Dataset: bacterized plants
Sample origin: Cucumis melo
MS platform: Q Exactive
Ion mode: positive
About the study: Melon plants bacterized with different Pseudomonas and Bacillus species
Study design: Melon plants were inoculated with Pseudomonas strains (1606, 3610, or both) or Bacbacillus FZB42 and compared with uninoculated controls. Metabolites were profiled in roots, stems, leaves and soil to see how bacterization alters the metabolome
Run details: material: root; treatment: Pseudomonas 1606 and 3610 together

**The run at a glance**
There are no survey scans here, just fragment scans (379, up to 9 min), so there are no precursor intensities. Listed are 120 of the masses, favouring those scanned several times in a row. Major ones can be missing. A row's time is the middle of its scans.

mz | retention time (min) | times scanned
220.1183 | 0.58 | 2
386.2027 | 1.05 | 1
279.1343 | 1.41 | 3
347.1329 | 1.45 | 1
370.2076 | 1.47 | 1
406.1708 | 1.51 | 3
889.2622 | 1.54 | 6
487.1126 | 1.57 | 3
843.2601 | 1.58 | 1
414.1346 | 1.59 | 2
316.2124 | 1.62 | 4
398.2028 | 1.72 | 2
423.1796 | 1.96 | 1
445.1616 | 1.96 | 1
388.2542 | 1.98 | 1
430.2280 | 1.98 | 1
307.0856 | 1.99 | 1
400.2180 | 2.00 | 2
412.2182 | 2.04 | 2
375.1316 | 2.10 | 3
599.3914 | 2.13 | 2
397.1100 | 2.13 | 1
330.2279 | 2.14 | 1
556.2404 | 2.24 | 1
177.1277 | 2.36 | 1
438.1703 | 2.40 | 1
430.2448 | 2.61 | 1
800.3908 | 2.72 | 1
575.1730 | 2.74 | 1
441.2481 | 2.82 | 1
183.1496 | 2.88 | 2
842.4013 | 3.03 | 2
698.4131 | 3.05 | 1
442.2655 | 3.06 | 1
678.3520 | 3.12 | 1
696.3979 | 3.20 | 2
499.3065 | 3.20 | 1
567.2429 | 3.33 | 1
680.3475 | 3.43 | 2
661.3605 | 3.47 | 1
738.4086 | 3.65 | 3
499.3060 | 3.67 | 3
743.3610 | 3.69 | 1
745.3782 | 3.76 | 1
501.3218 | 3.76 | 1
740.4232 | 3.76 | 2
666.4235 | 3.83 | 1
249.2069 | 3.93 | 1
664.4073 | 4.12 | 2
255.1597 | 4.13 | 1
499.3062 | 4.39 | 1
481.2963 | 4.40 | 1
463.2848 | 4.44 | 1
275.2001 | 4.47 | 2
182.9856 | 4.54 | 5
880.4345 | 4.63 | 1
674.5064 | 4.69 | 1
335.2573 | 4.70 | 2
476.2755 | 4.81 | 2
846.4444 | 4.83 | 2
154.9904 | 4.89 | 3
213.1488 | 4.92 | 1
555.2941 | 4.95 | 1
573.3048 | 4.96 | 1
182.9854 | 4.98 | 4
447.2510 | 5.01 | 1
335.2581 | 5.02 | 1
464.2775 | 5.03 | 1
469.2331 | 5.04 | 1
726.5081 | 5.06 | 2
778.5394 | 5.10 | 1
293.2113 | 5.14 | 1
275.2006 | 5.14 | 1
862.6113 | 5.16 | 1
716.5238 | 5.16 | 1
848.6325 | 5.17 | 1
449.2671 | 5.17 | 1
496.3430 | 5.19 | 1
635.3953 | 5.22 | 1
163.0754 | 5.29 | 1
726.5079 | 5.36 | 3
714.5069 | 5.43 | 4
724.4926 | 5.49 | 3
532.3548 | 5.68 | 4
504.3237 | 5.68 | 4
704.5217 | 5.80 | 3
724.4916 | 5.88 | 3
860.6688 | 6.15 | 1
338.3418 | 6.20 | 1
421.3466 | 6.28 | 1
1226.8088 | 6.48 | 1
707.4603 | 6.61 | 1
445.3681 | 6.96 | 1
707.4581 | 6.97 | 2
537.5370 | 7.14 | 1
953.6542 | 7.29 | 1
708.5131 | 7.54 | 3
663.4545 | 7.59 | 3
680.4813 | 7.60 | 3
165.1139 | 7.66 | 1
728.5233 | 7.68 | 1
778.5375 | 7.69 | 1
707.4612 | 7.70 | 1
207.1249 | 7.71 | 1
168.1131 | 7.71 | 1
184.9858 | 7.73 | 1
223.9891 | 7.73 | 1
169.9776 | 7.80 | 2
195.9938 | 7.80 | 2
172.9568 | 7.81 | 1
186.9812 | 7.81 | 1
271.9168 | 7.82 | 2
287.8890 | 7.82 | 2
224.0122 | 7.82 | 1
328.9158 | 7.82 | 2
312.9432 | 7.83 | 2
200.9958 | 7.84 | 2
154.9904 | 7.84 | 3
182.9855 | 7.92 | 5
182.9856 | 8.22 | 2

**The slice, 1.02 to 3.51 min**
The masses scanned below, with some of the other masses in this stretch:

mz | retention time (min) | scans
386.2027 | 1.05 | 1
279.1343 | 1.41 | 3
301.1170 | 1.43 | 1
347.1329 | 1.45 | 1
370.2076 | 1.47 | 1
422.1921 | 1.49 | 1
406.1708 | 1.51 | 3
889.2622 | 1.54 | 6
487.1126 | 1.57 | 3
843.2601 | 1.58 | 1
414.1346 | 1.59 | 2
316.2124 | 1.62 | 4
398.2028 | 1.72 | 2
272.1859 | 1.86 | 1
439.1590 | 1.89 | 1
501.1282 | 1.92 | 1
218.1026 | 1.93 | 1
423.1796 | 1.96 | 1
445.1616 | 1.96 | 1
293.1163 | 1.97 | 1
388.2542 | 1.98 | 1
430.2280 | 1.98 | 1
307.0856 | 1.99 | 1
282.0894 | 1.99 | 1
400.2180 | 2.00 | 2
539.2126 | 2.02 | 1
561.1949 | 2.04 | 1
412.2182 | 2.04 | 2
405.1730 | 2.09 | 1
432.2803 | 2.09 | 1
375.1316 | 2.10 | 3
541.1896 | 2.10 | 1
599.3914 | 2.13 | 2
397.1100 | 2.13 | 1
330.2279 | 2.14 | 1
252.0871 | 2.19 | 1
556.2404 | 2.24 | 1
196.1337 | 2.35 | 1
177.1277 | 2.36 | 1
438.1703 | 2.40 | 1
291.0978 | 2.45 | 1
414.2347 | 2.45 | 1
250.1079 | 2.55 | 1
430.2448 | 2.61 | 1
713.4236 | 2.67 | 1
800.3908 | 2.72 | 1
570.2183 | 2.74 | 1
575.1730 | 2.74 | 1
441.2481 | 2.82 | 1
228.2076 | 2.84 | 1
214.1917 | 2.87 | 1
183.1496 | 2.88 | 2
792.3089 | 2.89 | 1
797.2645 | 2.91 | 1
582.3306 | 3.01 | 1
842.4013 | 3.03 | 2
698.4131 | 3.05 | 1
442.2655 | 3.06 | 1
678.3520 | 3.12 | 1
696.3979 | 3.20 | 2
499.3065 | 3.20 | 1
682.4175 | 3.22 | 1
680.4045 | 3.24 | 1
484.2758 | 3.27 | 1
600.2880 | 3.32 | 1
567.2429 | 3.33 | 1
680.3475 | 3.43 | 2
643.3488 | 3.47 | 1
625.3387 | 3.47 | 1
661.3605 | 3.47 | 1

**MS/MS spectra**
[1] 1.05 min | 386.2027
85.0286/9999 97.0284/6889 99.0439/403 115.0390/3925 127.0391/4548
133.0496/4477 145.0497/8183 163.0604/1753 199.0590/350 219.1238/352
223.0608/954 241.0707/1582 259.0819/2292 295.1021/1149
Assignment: C15H32NO10+; most likely C15H28O10 as [M+NH4]+. No structure assigned. (p = 1.00).
Chance of each structure for C15H28O10 [M+NH4]+:
- CCCCOC1OC(COC2OCC(O)C(O)C2O)C(O)C(O)C1O (in silico) 0.07
- CCC(C)OC1OC(COC2OCC(O)C(O)C2O)C(O)C(O)C1O (in silico) 0.05
- CC(C)COC1OC(COC2OCC(O)C(O)C2O)C(O)C(O)C1O (in silico) 0.04
- not listed 0.84
Fragment ions:
- m/z 85.0286 C4H5O2+
- m/z 97.0284 C5H5O2+
- m/z 99.0439 C5H7O2+
- m/z 115.0390 C5H7O3+
- m/z 127.0391 C6H7O3+
- m/z 133.0496 C5H9O4+
- m/z 145.0497 C6H9O4+
- m/z 163.0604 C6H11O5+

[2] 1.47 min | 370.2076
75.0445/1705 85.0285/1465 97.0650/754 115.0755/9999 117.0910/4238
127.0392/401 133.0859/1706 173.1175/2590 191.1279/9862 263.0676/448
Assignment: C15H32NO9+; most likely C15H28O9 as [M+NH4]+. No structure assigned. (p = 0.94).
Fragment ions:
- m/z 75.0445 C3H7O2+
- m/z 85.0285 C4H5O2+
- m/z 97.0650 C6H9O+
- m/z 115.0755 C6H11O2+
- m/z 117.0910 C6H13O2+
- m/z 127.0392 C6H7O3+
- m/z 133.0859 C6H13O3+
- m/z 173.1175 C9H17O3+
- m/z 191.1279 C9H19O4+

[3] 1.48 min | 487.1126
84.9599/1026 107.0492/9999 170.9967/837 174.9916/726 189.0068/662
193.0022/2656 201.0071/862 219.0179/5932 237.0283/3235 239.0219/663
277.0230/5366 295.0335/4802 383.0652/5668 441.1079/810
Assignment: Low-mass fragments fit 107.0492 C7H7O+. Formula candidates: C18H23N4O10S+, score 0.19. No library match.

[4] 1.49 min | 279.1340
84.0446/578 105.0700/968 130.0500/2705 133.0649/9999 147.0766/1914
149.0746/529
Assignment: C14H19N2O4+; most likely C14H18N2O4 as [M+H]+. No structure assigned. (p = 0.98). Likely class: Carboxylic acids and derivatives.
Chance of each structure for C14H18N2O4 [M+H]+:
- NC(=O)CCC(NCC=Cc1ccc(O)cc1)C(=O)O (in silico) 0.08
- NC(CCC(=O)NC1CCOc2ccccc21)C(=O)O (in silico) 0.05
- not listed 0.87
Fragment ions:
- m/z 84.0446 C4H6NO+
- m/z 105.0700 C8H9+
- m/z 130.0500 C5H8NO3+
- m/z 133.0649 C9H9O+
- m/z 147.0766 C5H11N2O3+

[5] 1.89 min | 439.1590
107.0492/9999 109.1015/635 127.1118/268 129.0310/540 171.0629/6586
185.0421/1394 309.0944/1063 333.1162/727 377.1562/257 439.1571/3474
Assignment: C19H28NaO10+; most likely C19H28O10 as [M+Na]+. No structure assigned. (p = 1.00).
Fragment ions:
- m/z 107.0492 C7H7O+
- m/z 109.1015 C8H13+
- m/z 129.0310 C7H6NaO+
- m/z 171.0629 C6H12NaO4+
- m/z 185.0421 C6H10NaO5+
- m/z 309.0944 C13H18NaO7+
- m/z 333.1162 C12H22NaO9+
- m/z 439.1571 C19H28NaO10+ precursor

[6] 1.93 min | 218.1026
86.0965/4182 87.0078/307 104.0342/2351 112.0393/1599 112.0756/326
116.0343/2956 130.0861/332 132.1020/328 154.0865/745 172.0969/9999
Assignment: C9H16NO5+; most likely C9H15NO5 as [M+H]+. No structure assigned. (p = 1.00).
Chance of each structure for C9H15NO5 [M+H]+:
- 2-[(2-carboxyacetyl)amino]-4-methylpentanoic acid, CC(C)CC(NC(=O)CC(=O)O)C(=O)O (in silico) 0.20
- not listed 0.80
Fragment ions:
- m/z 86.0965 C5H12N+
- m/z 104.0342 C3H6NO3+
- m/z 112.0393 C5H6NO2+
- m/z 116.0343 C4H6NO3+
- m/z 154.0865 C8H12NO2+ loss of CH2O2 + H2O
- m/z 172.0969 C8H14NO3+ loss of CH2O2

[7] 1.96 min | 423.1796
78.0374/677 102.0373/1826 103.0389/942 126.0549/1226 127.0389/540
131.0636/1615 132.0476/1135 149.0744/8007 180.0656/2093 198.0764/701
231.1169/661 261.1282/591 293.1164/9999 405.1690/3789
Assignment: C17H31N2O8S+; most likely C17H30N2O8S as [M+H]+. No structure assigned. (p = 0.99).
Chance of each structure for C17H30N2O8S [M+H]+:
- CC(C)(CO)C(O)C(=O)NCCC(=O)NCCSC(=O)CC(O)CCC(=O)O 0.11
- CC(O)(CC(=O)O)CC(=O)SCCNC(=O)CCNC(=O)C(O)C(C)(C)CO (in silico) 0.05
- not listed 0.84
Fragment ions:
- m/z 78.0374 C2H8NS+
- m/z 102.0373 C4H8NS+
- m/z 103.0389 C4H7O3+
- m/z 126.0549 C6H8NO2+
- m/z 127.0389 C6H7O3+
- m/z 131.0636 C5H11N2S+
- m/z 132.0476 C5H10NOS+
- m/z 149.0744 C5H13N2OS+
- m/z 180.0656 C9H10NO3+
- m/z 198.0764 C9H12NO4+
- m/z 231.1169 C10H19N2O2S+
- m/z 261.1282 C11H21N2O3S+
- m/z 293.1164 C11H21N2O5S+
- m/z 405.1690 C17H29N2O7S+ loss of H2O

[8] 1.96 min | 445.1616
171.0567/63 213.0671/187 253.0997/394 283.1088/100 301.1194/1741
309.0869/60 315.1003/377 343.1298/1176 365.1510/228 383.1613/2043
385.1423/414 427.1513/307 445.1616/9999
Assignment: Elutes with scan 7, and together they fit one molecule, C17H30N2O8S, as [M+H]+ there and [M+Na]+ here. That would make the ion C17H30N2NaO8S+.
Fragment ions:
- m/z 253.0997 C12H17N2O2S+
- m/z 283.1088 C11H20N2NaO3S+
- m/z 343.1298 C13H24N2NaO5S+
- m/z 365.1510 C16H26N2NaO4S+ loss of CH4O4
- m/z 383.1613 C16H28N2NaO5S+ loss of CH2O3
- m/z 427.1513 C17H28N2NaO7S+ loss of H2O
- m/z 445.1616 C17H30N2NaO8S+ precursor

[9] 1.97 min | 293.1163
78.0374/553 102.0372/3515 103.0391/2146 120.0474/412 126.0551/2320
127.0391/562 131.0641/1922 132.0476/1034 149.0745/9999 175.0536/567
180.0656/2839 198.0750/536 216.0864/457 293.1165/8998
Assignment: Ion formula C11H21N2O5S+; adduct and structure open. (p = 0.91).
Fragment ions:
- m/z 78.0374 C2H8NS+
- m/z 102.0372 C4H8NS+
- m/z 103.0391 C4H7O3+
- m/z 120.0474 C4H10NOS+
- m/z 126.0551 C6H8NO2+
- m/z 127.0391 C6H7O3+
- m/z 131.0641 C5H11N2S+
- m/z 132.0476 C5H10NOS+
- m/z 149.0745 C5H13N2OS+
- m/z 175.0536 C6H11N2O2S+
- m/z 180.0656 C9H10NO3+
- m/z 216.0864 C9H14NO5+ loss of C2H7NS
- m/z 293.1165 C11H21N2O5S+ precursor

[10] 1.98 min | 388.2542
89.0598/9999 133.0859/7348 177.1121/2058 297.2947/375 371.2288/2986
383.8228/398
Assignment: [M+NH4]+ of C16H34O9: Octaethylene glycol, OCCOCCOCCOCCOCCOCCOCCOCCO. (p = 0.91). Likely class: Organooxygen compounds.
Chance of each structure for C16H34O9 [M+NH4]+:
- Octaethylene glycol, OCCOCCOCCOCCOCCOCCOCCOCCO 0.91
- not listed 0.09
Fragment ions:
- m/z 89.0598 C4H9O2+ from *CCOCCO
- m/z 133.0859 C6H13O3+ from *CCOCCOCCO
- m/z 177.1121 C8H17O4+ from *CCOCCOCCOCCO
- m/z 371.2288 C16H35O9+ loss of NH3

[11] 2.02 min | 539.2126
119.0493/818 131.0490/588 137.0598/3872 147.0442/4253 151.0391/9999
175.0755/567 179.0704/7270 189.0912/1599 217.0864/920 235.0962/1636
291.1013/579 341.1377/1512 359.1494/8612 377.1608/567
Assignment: C26H35O12+; most likely C26H34O12 as [M+H]+. No structure assigned. (p = 0.99). Likely class: Lignan glycosides.
Fragment ions:
- m/z 119.0493 C8H7O+
- m/z 131.0490 C9H7O+
- m/z 137.0598 C8H9O2+
- m/z 147.0442 C9H7O2+
- m/z 151.0391 C8H7O3+
- m/z 175.0755 C11H11O2+
- m/z 179.0704 C10H11O3+
- m/z 189.0912 C12H13O2+
- m/z 217.0864 C13H13O3+
- m/z 235.0962 C13H15O4+
- m/z 291.1013 C19H15O3+
- m/z 341.1377 C20H21O5+
- m/z 359.1494 C20H23O6+
- m/z 377.1608 C20H25O7+

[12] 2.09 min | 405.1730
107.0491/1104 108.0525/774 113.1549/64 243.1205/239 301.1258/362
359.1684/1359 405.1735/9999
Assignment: C16H30NaO10+; most likely C16H30O10 as [M+Na]+. No structure assigned. Another ion of the same compound would help confirm this. (p = 0.92).
Fragment ions:
- m/z 107.0491 C7H7O+
- m/z 243.1205 C10H20NaO5+
- m/z 301.1258 C12H22NaO7+
- m/z 359.1684 C15H28NaO8+ loss of CH2O2
- m/z 405.1735 C16H30NaO10+ precursor

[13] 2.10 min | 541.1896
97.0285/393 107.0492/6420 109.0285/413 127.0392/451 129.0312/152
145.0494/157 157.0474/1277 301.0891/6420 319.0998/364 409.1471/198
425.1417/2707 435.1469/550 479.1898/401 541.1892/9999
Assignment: C23H34NaO13+; most likely C23H34O13 as [M+Na]+. No structure assigned. (p = 0.99).
Fragment ions:
- m/z 97.0285 C5H5O2+
- m/z 107.0492 C7H7O+
- m/z 109.0285 C6H5O2+
- m/z 127.0392 C6H7O3+
- m/z 157.0474 C5H10NaO4+
- m/z 301.0891 C11H18NaO8+
- m/z 319.0998 C11H20NaO9+
- m/z 425.1417 C18H26NaO10+
- m/z 435.1469 C16H28NaO12+
- m/z 479.1898 C22H32NaO10+ loss of CH2O3
- m/z 541.1892 C23H34NaO13+ precursor

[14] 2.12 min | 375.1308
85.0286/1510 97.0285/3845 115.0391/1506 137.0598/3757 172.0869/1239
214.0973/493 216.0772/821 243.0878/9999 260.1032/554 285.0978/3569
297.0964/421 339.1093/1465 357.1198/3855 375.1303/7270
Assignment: C17H19N4O6+; most likely C17H18N4O6 as [M+H]+. No structure assigned. (p = 0.99).
Fragment ions:
- m/z 85.0286 C4H5O2+
- m/z 97.0285 C5H5O2+
- m/z 115.0391 C5H7O3+
- m/z 137.0598 C8H9O2+
- m/z 172.0869 C10H10N3+
- m/z 214.0973 C12H12N3O+
- m/z 216.0772 C11H10N3O2+
- m/z 243.0878 C12H11N4O2+
- m/z 260.1032 C13H14N3O3+
- m/z 285.0978 C14H13N4O3+ loss of C3H6O3
- m/z 339.1093 C17H15N4O4+ loss of 2 H2O
- m/z 357.1198 C17H17N4O5+ loss of H2O
- m/z 375.1303 C17H19N4O6+ precursor

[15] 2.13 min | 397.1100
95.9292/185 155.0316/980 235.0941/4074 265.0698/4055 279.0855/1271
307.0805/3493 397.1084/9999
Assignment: Formula candidates: C16H22NaO10+, score 0.41. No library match.

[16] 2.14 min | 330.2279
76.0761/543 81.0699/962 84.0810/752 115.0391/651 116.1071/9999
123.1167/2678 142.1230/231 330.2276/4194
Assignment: C17H32NO5+; most likely C17H31NO5 as [M+H]+. No structure assigned. (p = 0.97).
Chance of each structure for C17H31NO5 [M+H]+:
- COCCN1C(C)(C)CC(OC(=O)CCCC(=O)O)CC1(C)C (in silico) 0.09
- COCCN1C(C)(C)CC(OC(=O)CCC(=O)OC)CC1(C)C (in silico) 0.06
- not listed 0.85
Fragment ions:
- m/z 76.0761 C3H10NO+
- m/z 81.0699 C6H9+
- m/z 84.0810 C5H10N+
- m/z 115.0391 C5H7O3+
- m/z 116.1071 C6H14NO+
- m/z 123.1167 C9H15+
- m/z 330.2276 C17H32NO5+ precursor

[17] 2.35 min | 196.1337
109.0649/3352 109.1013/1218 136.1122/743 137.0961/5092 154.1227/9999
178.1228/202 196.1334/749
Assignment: Ion formula C11H18NO2+; adduct and structure open. (p = 1.00).
Fragment ions:
- m/z 109.0649 C7H9O+ loss of C4H9NO
- m/z 109.1013 C8H13+ loss of C3H5NO2
- m/z 136.1122 C9H14N+ loss of C2H4O2
- m/z 137.0961 C9H13O+ loss of C2H5NO
- m/z 154.1227 C9H16NO+ loss of C2H2O
- m/z 196.1334 C11H18NO2+ precursor

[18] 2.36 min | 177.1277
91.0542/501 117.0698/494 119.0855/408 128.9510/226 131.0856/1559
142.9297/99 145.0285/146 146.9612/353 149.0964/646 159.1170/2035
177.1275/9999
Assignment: Ion formula C12H17O+; adduct and structure open. (p = 1.00).
Fragment ions:
- m/z 91.0542 C7H7+ loss of C5H10O
- m/z 117.0698 C9H9+ loss of C3H8O
- m/z 119.0855 C9H11+ loss of C3H6O
- m/z 131.0856 C10H11+ loss of C2H6O
- m/z 149.0964 C10H13O+ loss of C2H4
- m/z 159.1170 C12H15+ loss of H2O
- m/z 177.1275 C12H17O+ precursor

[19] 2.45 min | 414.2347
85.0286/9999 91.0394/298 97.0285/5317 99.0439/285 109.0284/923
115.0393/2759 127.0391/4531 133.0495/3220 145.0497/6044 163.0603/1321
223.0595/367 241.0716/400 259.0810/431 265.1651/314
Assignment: C17H36NO10+; most likely C17H32O10 as [M+NH4]+. No structure assigned. (p = 1.00).
Chance of each structure for C17H32O10 [M+NH4]+:
- hexyl 6-O-pentopyranosylhexopyranoside, CCCCCCOC1OC(COC2OCC(O)C(O)C2O)C(O)C(O)C1O 0.42
- 1-Hexanol arabinosylglucoside, CCCCCCOC1OC(COC2OC(CO)C(O)C2O)C(O)C(O)C1O 0.09
- not listed 0.49
Fragment ions:
- m/z 85.0286 C4H5O2+
- m/z 97.0285 C5H5O2+
- m/z 109.0284 C6H5O2+
- m/z 115.0393 C5H7O3+
- m/z 127.0391 C6H7O3+
- m/z 133.0495 C5H9O4+
- m/z 145.0497 C6H9O4+
- m/z 163.0603 C6H11O5+

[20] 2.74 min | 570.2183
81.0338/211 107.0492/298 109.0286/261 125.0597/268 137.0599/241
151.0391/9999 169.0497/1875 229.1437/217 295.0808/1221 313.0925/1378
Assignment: C26H36NO13+; most likely C26H32O13 as [M+NH4]+. No structure assigned. (p = 0.95).
Fragment ions:
- m/z 151.0391 C8H7O3+
- m/z 169.0497 C8H9O4+
- m/z 295.0808 C14H15O7+
- m/z 313.0925 C14H17O8+

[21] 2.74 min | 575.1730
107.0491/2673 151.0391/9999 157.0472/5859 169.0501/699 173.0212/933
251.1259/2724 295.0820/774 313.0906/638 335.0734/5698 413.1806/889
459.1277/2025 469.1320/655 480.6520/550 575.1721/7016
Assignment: Elutes with scan 20, and the two masses fit one molecule, C26H32O13, as [M+NH4]+ there and [M+Na]+ here. The ion is then C26H32NaO13+.
Fragment ions:
- m/z 107.0491 C7H7O+
- m/z 151.0391 C8H7O3+
- m/z 157.0472 C5H10NaO4+
- m/z 169.0501 C8H9O4+
- m/z 173.0212 C8H6NaO3+
- m/z 251.1259 C12H20NaO4+
- m/z 295.0820 C14H15O7+
- m/z 335.0734 C14H16NaO8+
- m/z 575.1721 C26H32NaO13+ precursor

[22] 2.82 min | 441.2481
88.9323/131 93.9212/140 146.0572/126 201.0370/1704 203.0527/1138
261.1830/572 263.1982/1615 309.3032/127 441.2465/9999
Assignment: C21H38NaO8+; most likely C21H38O8 as [M+Na]+. No structure assigned. (p = 0.99).
Fragment ions:
- m/z 201.0370 C6H10NaO6+
- m/z 203.0527 C6H12NaO6+
- m/z 261.1830 C15H26NaO2+
- m/z 263.1982 C15H28NaO2+
- m/z 441.2465 C21H38NaO8+ precursor

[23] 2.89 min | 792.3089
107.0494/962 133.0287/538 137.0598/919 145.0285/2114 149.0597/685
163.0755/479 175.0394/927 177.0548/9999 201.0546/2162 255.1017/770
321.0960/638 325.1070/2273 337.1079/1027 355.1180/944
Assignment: Tentative composition C38H50NO17+. Another ion of the same compound would help confirm this. (p = 0.72).
Fragment ions:
- m/z 107.0494 C7H7O+
- m/z 133.0287 C8H5O2+
- m/z 137.0598 C8H9O2+
- m/z 145.0285 C9H5O2+
- m/z 149.0597 C9H9O2+
- m/z 163.0755 C10H11O2+
- m/z 175.0394 C10H7O3+
- m/z 177.0548 C10H9O3+
- m/z 201.0546 C12H9O3+
- m/z 255.1017 C16H15O3+
- m/z 321.0960 C16H17O7+
- m/z 325.1070 C19H17O5+
- m/z 337.1079 C20H17O5+
- m/z 355.1180 C20H19O6+

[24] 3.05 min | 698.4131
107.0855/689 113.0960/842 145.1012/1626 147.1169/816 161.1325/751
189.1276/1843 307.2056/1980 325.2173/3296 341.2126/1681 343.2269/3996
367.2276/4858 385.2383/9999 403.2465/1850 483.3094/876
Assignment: C36H60NO12+; most likely C36H56O12 as [M+NH4]+. No structure assigned. (p = 0.97).
Chance of each structure for C36H56O12 [M+NH4]+:
- CC(C)(O)C=CC(O)C(C)(O)C1C(O)CC2(C)C3CC=C4C(CC(OC5OC(CO)C(O)C(O)C5O)C(=O)C4(C)C)C3(C)C(=O)CC12C (in silico) 0.11
- CC1(C)C(=O)C(OC2OC(CO)C(O)C(O)C2O)CC2C1=CCC1C2(C)C(=O)CC2(C)C(C3(C)OC(C(C)(C)O)CC3O)C(O)CC12C 0.06
- CC(=CC1CC(C)(O)C2C(CC3(C)C4C(O)C=C5C(CC(OC6OC(CO)C(O)C(O)C6O)C(O)C5(C)C)C4(C)C(=O)CC23C)O1)CO 0.04
- not listed 0.79
Fragment ions:
- m/z 107.0855 C8H11+
- m/z 113.0960 C7H13O+
- m/z 145.1012 C11H13+
- m/z 147.1169 C11H15+
- m/z 161.1325 C12H17+
- m/z 189.1276 C13H17O+
- m/z 307.2056 C22H27O+
- m/z 325.2173 C22H29O2+
- m/z 341.2126 C22H29O3+
- m/z 343.2269 C22H31O3+
- m/z 367.2276 C24H31O3+
- m/z 385.2383 C24H33O4+
- m/z 403.2465 C24H35O5+

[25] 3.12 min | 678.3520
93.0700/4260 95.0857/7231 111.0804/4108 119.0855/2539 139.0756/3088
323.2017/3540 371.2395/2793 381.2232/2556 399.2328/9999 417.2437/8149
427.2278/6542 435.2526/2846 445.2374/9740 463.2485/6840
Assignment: Low-mass fragments fit 119.0855 C9H11+, 95.0857 C7H11+, 93.0700 C7H9+. No formula scored well. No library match.

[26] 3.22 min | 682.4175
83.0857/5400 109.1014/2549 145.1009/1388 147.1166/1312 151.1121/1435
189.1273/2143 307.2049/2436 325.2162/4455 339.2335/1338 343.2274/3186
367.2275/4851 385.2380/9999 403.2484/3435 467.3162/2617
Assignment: C36H60NO11+; most likely C36H56O11 as [M+NH4]+. No structure assigned. (p = 0.99).
Fragment ions:
- m/z 83.0857 C6H11+
- m/z 109.1014 C8H13+
- m/z 145.1009 C11H13+
- m/z 147.1166 C11H15+
- m/z 151.1121 C10H15O+
- m/z 189.1273 C13H17O+
- m/z 307.2049 C22H27O+
- m/z 325.2162 C22H29O2+
- m/z 339.2335 C23H31O2+
- m/z 343.2274 C22H31O3+
- m/z 367.2275 C24H31O3+
- m/z 385.2380 C24H33O4+
- m/z 403.2484 C24H35O5+

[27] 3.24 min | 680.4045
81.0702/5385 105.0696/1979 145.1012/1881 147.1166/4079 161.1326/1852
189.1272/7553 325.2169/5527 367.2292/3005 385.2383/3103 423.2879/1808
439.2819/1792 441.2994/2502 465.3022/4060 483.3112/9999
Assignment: Ion formula C36H58NO11+; adduct and structure open. (p = 0.94).
Fragment ions:
- m/z 81.0702 C6H9+
- m/z 105.0696 C8H9+
- m/z 145.1012 C11H13+
- m/z 147.1166 C11H15+
- m/z 161.1326 C12H17+
- m/z 189.1272 C13H17O+
- m/z 325.2169 C22H29O2+
- m/z 367.2292 C27H29N+•
- m/z 385.2383 C24H33O4+
- m/z 423.2879 C28H39O3+
- m/z 441.2994 C28H41O4+
- m/z 483.3112 C30H43O5+

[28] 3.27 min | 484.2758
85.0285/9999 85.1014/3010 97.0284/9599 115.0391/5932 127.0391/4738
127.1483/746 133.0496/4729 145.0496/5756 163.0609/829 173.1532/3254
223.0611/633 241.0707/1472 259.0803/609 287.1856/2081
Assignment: C21H42NO11+; most likely C21H38O11 as [M+NH4]+. No structure assigned. (p = 0.99).
Fragment ions:
- m/z 85.0285 C4H5O2+
- m/z 85.1014 C6H13+
- m/z 97.0284 C5H5O2+
- m/z 115.0391 C5H7O3+
- m/z 127.0391 C6H7O3+
- m/z 127.1483 C9H19+
- m/z 133.0496 C5H9O4+
- m/z 145.0496 C6H9O4+
- m/z 163.0609 C6H11O5+
- m/z 173.1532 C10H21O2+
- m/z 223.0611 C11H11O5+
- m/z 241.0707 C11H13O6+
- m/z 259.0803 C11H15O7+
- m/z 287.1856 C15H27O5+

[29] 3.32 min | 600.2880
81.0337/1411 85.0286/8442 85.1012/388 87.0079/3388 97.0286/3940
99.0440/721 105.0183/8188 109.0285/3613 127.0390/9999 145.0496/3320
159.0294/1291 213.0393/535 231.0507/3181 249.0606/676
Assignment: C25H46NO15+; most likely C25H42O15 as [M+NH4]+. No structure assigned. (p = 0.99).
Fragment ions:
- m/z 81.0337 C5H5O+
- m/z 85.0286 C4H5O2+
- m/z 87.0079 C3H3O3+
- m/z 97.0286 C5H5O2+
- m/z 99.0440 C5H7O2+
- m/z 105.0183 C3H5O4+
- m/z 109.0285 C6H5O2+
- m/z 127.0390 C6H7O3+
- m/z 145.0496 C6H9O4+
- m/z 159.0294 C6H7O5+
- m/z 213.0393 C9H9O6+
- m/z 231.0507 C9H11O7+
- m/z 249.0606 C9H13O8+

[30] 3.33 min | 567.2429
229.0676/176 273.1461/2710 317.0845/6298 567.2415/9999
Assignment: C26H40NaO12+; most likely C26H40O12 as [M+Na]+. No structure assigned. (p = 1.00).
Fragment ions:
- m/z 273.1461 C15H22NaO3+
- m/z 317.0845 C11H18NaO9+
- m/z 567.2415 C26H40NaO12+ precursor

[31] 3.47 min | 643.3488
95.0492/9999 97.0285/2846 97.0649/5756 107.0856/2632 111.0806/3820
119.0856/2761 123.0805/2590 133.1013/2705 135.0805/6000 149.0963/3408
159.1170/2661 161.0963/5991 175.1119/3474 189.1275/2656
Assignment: Ion formula C36H51O10+; adduct and structure open. (p = 0.94). Likely class: Steroids and steroid derivatives.
Fragment ions:
- m/z 95.0492 C6H7O+
- m/z 97.0285 C5H5O2+
- m/z 97.0649 C6H9O+
- m/z 107.0856 C8H11+
- m/z 111.0806 C7H11O+
- m/z 119.0856 C9H11+
- m/z 123.0805 C8H11O+
- m/z 133.1013 C10H13+
- m/z 135.0805 C9H11O+
- m/z 149.0963 C10H13O+
- m/z 159.1170 C12H15+
- m/z 161.0963 C11H13O+
- m/z 175.1119 C12H15O+
- m/z 189.1275 C13H17O+

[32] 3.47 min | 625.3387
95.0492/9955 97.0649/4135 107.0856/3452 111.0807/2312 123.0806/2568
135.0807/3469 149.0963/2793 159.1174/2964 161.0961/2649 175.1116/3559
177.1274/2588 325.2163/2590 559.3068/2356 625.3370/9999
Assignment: Ion formula C36H49O9+; adduct and structure open. (p = 0.91).
Fragment ions:
- m/z 95.0492 C6H7O+
- m/z 97.0649 C6H9O+
- m/z 107.0856 C8H11+
- m/z 111.0807 C7H11O+
- m/z 123.0806 C8H11O+
- m/z 135.0807 C9H11O+
- m/z 149.0963 C10H13O+
- m/z 159.1174 C12H15+
- m/z 161.0961 C11H13O+
- m/z 175.1116 C12H15O+
- m/z 177.1274 C12H17O+
- m/z 325.2163 C22H29O2+
- m/z 559.3068 C35H43O6+
- m/z 625.3370 C36H49O9+ precursor

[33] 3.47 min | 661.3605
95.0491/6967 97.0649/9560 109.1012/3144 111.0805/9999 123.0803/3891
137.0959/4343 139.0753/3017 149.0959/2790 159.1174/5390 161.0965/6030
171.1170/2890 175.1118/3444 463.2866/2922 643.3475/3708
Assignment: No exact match. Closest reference: 3-Epi-Isocucurbitacin D, CC(C)(O)C=CC(=O)C(C)(O)C1C(O)CC2(C)C3CC=C4C(CC(=O)C(O)C4(C)C)C3(C)C(=O)CC12C ([M+H-H2O]+ 499.3054), shifted by +162.0528 (+C6H10O5). That gives C36H53O11+. Suggests a hexose added (glycoside). The formula is firmer than the structure.
Fragment ions:
- m/z 95.0491 C6H7O+
- m/z 97.0649 C6H9O+
- m/z 109.1012 C8H13+
- m/z 111.0805 C7H11O+
- m/z 123.0803 C8H11O+
- m/z 137.0959 C9H13O+
- m/z 139.0753 C8H11O2+
- m/z 149.0959 C10H13O+
- m/z 159.1174 C12H15+
- m/z 161.0965 C11H13O+
- m/z 171.1170 C13H15+
- m/z 175.1118 C12H15O+
- m/z 463.2866 C30H39O4+
- m/z 643.3475 C36H51O10+ loss of H2O

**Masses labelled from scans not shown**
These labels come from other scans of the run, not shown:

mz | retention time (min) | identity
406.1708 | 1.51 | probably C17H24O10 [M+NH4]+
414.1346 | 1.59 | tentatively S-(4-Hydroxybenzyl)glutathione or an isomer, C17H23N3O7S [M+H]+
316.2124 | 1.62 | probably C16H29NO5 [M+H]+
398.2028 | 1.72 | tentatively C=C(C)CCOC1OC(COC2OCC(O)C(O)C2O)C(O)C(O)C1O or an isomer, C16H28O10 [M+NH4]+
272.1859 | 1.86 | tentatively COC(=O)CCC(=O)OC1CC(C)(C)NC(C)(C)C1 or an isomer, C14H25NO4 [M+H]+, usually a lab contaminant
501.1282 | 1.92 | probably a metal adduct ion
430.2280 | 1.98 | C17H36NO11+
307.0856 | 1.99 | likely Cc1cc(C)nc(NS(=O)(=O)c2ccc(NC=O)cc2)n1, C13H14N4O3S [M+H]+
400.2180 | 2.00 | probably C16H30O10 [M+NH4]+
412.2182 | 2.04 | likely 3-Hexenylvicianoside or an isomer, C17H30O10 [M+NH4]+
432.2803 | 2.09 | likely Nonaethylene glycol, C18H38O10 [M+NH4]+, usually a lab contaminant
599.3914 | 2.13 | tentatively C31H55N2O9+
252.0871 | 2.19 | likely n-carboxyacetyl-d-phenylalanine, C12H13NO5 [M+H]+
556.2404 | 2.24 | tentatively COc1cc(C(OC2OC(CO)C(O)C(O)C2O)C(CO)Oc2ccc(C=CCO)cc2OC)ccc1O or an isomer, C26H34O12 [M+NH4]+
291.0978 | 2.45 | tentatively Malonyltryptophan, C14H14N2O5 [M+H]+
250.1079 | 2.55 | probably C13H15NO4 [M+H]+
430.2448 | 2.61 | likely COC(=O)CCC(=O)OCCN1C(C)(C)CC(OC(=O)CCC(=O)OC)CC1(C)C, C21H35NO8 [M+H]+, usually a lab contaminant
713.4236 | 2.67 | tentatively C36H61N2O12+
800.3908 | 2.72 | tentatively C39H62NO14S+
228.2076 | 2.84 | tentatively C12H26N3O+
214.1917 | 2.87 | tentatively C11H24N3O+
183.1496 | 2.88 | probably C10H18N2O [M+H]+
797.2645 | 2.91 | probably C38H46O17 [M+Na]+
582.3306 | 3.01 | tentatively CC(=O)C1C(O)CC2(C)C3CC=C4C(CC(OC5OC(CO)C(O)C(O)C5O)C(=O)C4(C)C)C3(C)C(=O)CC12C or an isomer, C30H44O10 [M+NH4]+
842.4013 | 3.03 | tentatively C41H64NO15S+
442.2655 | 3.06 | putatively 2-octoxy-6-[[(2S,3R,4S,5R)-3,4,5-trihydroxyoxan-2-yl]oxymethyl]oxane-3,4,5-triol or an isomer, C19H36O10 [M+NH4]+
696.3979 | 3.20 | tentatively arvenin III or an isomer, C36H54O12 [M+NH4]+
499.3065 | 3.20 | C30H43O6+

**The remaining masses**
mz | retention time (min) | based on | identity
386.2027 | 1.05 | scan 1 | probably C15H28O10 [M+NH4]+
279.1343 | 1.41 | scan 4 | probably C14H18N2O4 [M+H]+
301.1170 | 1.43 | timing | probably [M+Na]+ of the molecule that gives 279.1343 (C14H18N2O4)
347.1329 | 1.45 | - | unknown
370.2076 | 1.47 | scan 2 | probably C15H28O9 [M+NH4]+
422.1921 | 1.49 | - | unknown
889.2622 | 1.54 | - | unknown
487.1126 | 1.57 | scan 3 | unknown
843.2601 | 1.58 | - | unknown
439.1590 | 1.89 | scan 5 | probably C19H28O10 [M+Na]+
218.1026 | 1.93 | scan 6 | probably C9H15NO5 [M+H]+
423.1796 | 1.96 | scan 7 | probably C17H30N2O8S [M+H]+
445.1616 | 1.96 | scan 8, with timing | probably [M+Na]+ of the molecule that gives 423.1796 (C17H30N2O8S)
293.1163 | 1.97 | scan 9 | C11H21N2O5S+
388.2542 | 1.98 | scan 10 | Octaethylene glycol, C16H34O9 [M+NH4]+, usually a lab contaminant
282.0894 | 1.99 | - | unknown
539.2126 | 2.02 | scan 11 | probably C26H34O12 [M+H]+
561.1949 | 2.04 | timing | probably [M+Na]+ of the molecule that gives 539.2126 (C26H34O12)
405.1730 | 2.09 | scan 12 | probably C16H30O10 [M+Na]+
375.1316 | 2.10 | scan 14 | probably C17H18N4O6 [M+H]+
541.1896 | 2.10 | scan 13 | probably C23H34O13 [M+Na]+
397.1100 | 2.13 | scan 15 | unknown
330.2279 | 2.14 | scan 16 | probably C17H31NO5 [M+H]+
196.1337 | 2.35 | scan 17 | C11H18NO2+
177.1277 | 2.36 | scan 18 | C12H17O+
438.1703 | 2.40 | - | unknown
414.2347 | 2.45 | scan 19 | probably C17H32O10 [M+NH4]+
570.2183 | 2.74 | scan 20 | probably C26H32O13 [M+NH4]+
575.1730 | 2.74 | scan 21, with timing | probably [M+Na]+ of the molecule that gives 570.2183 (C26H32O13)
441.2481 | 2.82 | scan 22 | probably C21H38O8 [M+Na]+
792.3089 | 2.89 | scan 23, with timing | probably [M+NH4]+ of the molecule that gives 797.2645 (C38H46O17)
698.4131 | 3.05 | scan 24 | probably C36H56O12 [M+NH4]+
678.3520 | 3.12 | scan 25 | unknown
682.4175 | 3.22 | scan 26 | probably C36H56O11 [M+NH4]+
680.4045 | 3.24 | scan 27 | C36H58NO11+
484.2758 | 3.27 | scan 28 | probably C21H38O11 [M+NH4]+
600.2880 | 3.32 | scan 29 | probably C25H42O15 [M+NH4]+
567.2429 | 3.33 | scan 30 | probably C26H40O12 [M+Na]+
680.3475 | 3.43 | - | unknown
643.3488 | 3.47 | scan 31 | C36H51O10+
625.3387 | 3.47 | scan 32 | C36H49O9+
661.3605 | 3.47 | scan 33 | C36H53O11+

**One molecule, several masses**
- At 1.41 min, 2 masses probably come from one molecule, C14H18N2O4: 279.1343 [M+H]+ and 301.1170 [M+Na]+.
- At 1.96 min, 2 masses probably come from one molecule, C17H30N2O8S: 423.1796 [M+H]+ and 445.1616 [M+Na]+.
- At 2.02 min, 2 masses probably come from one molecule, C26H34O12: 539.2126 [M+H]+ and 561.1949 [M+Na]+.
- At 2.74 min, 2 masses probably come from one molecule, C26H32O13: 570.2183 [M+NH4]+ and 575.1730 [M+Na]+.
- At 2.91 min, 2 masses probably come from one molecule, C38H46O17: 797.2645 [M+Na]+ and 792.3089 [M+NH4]+.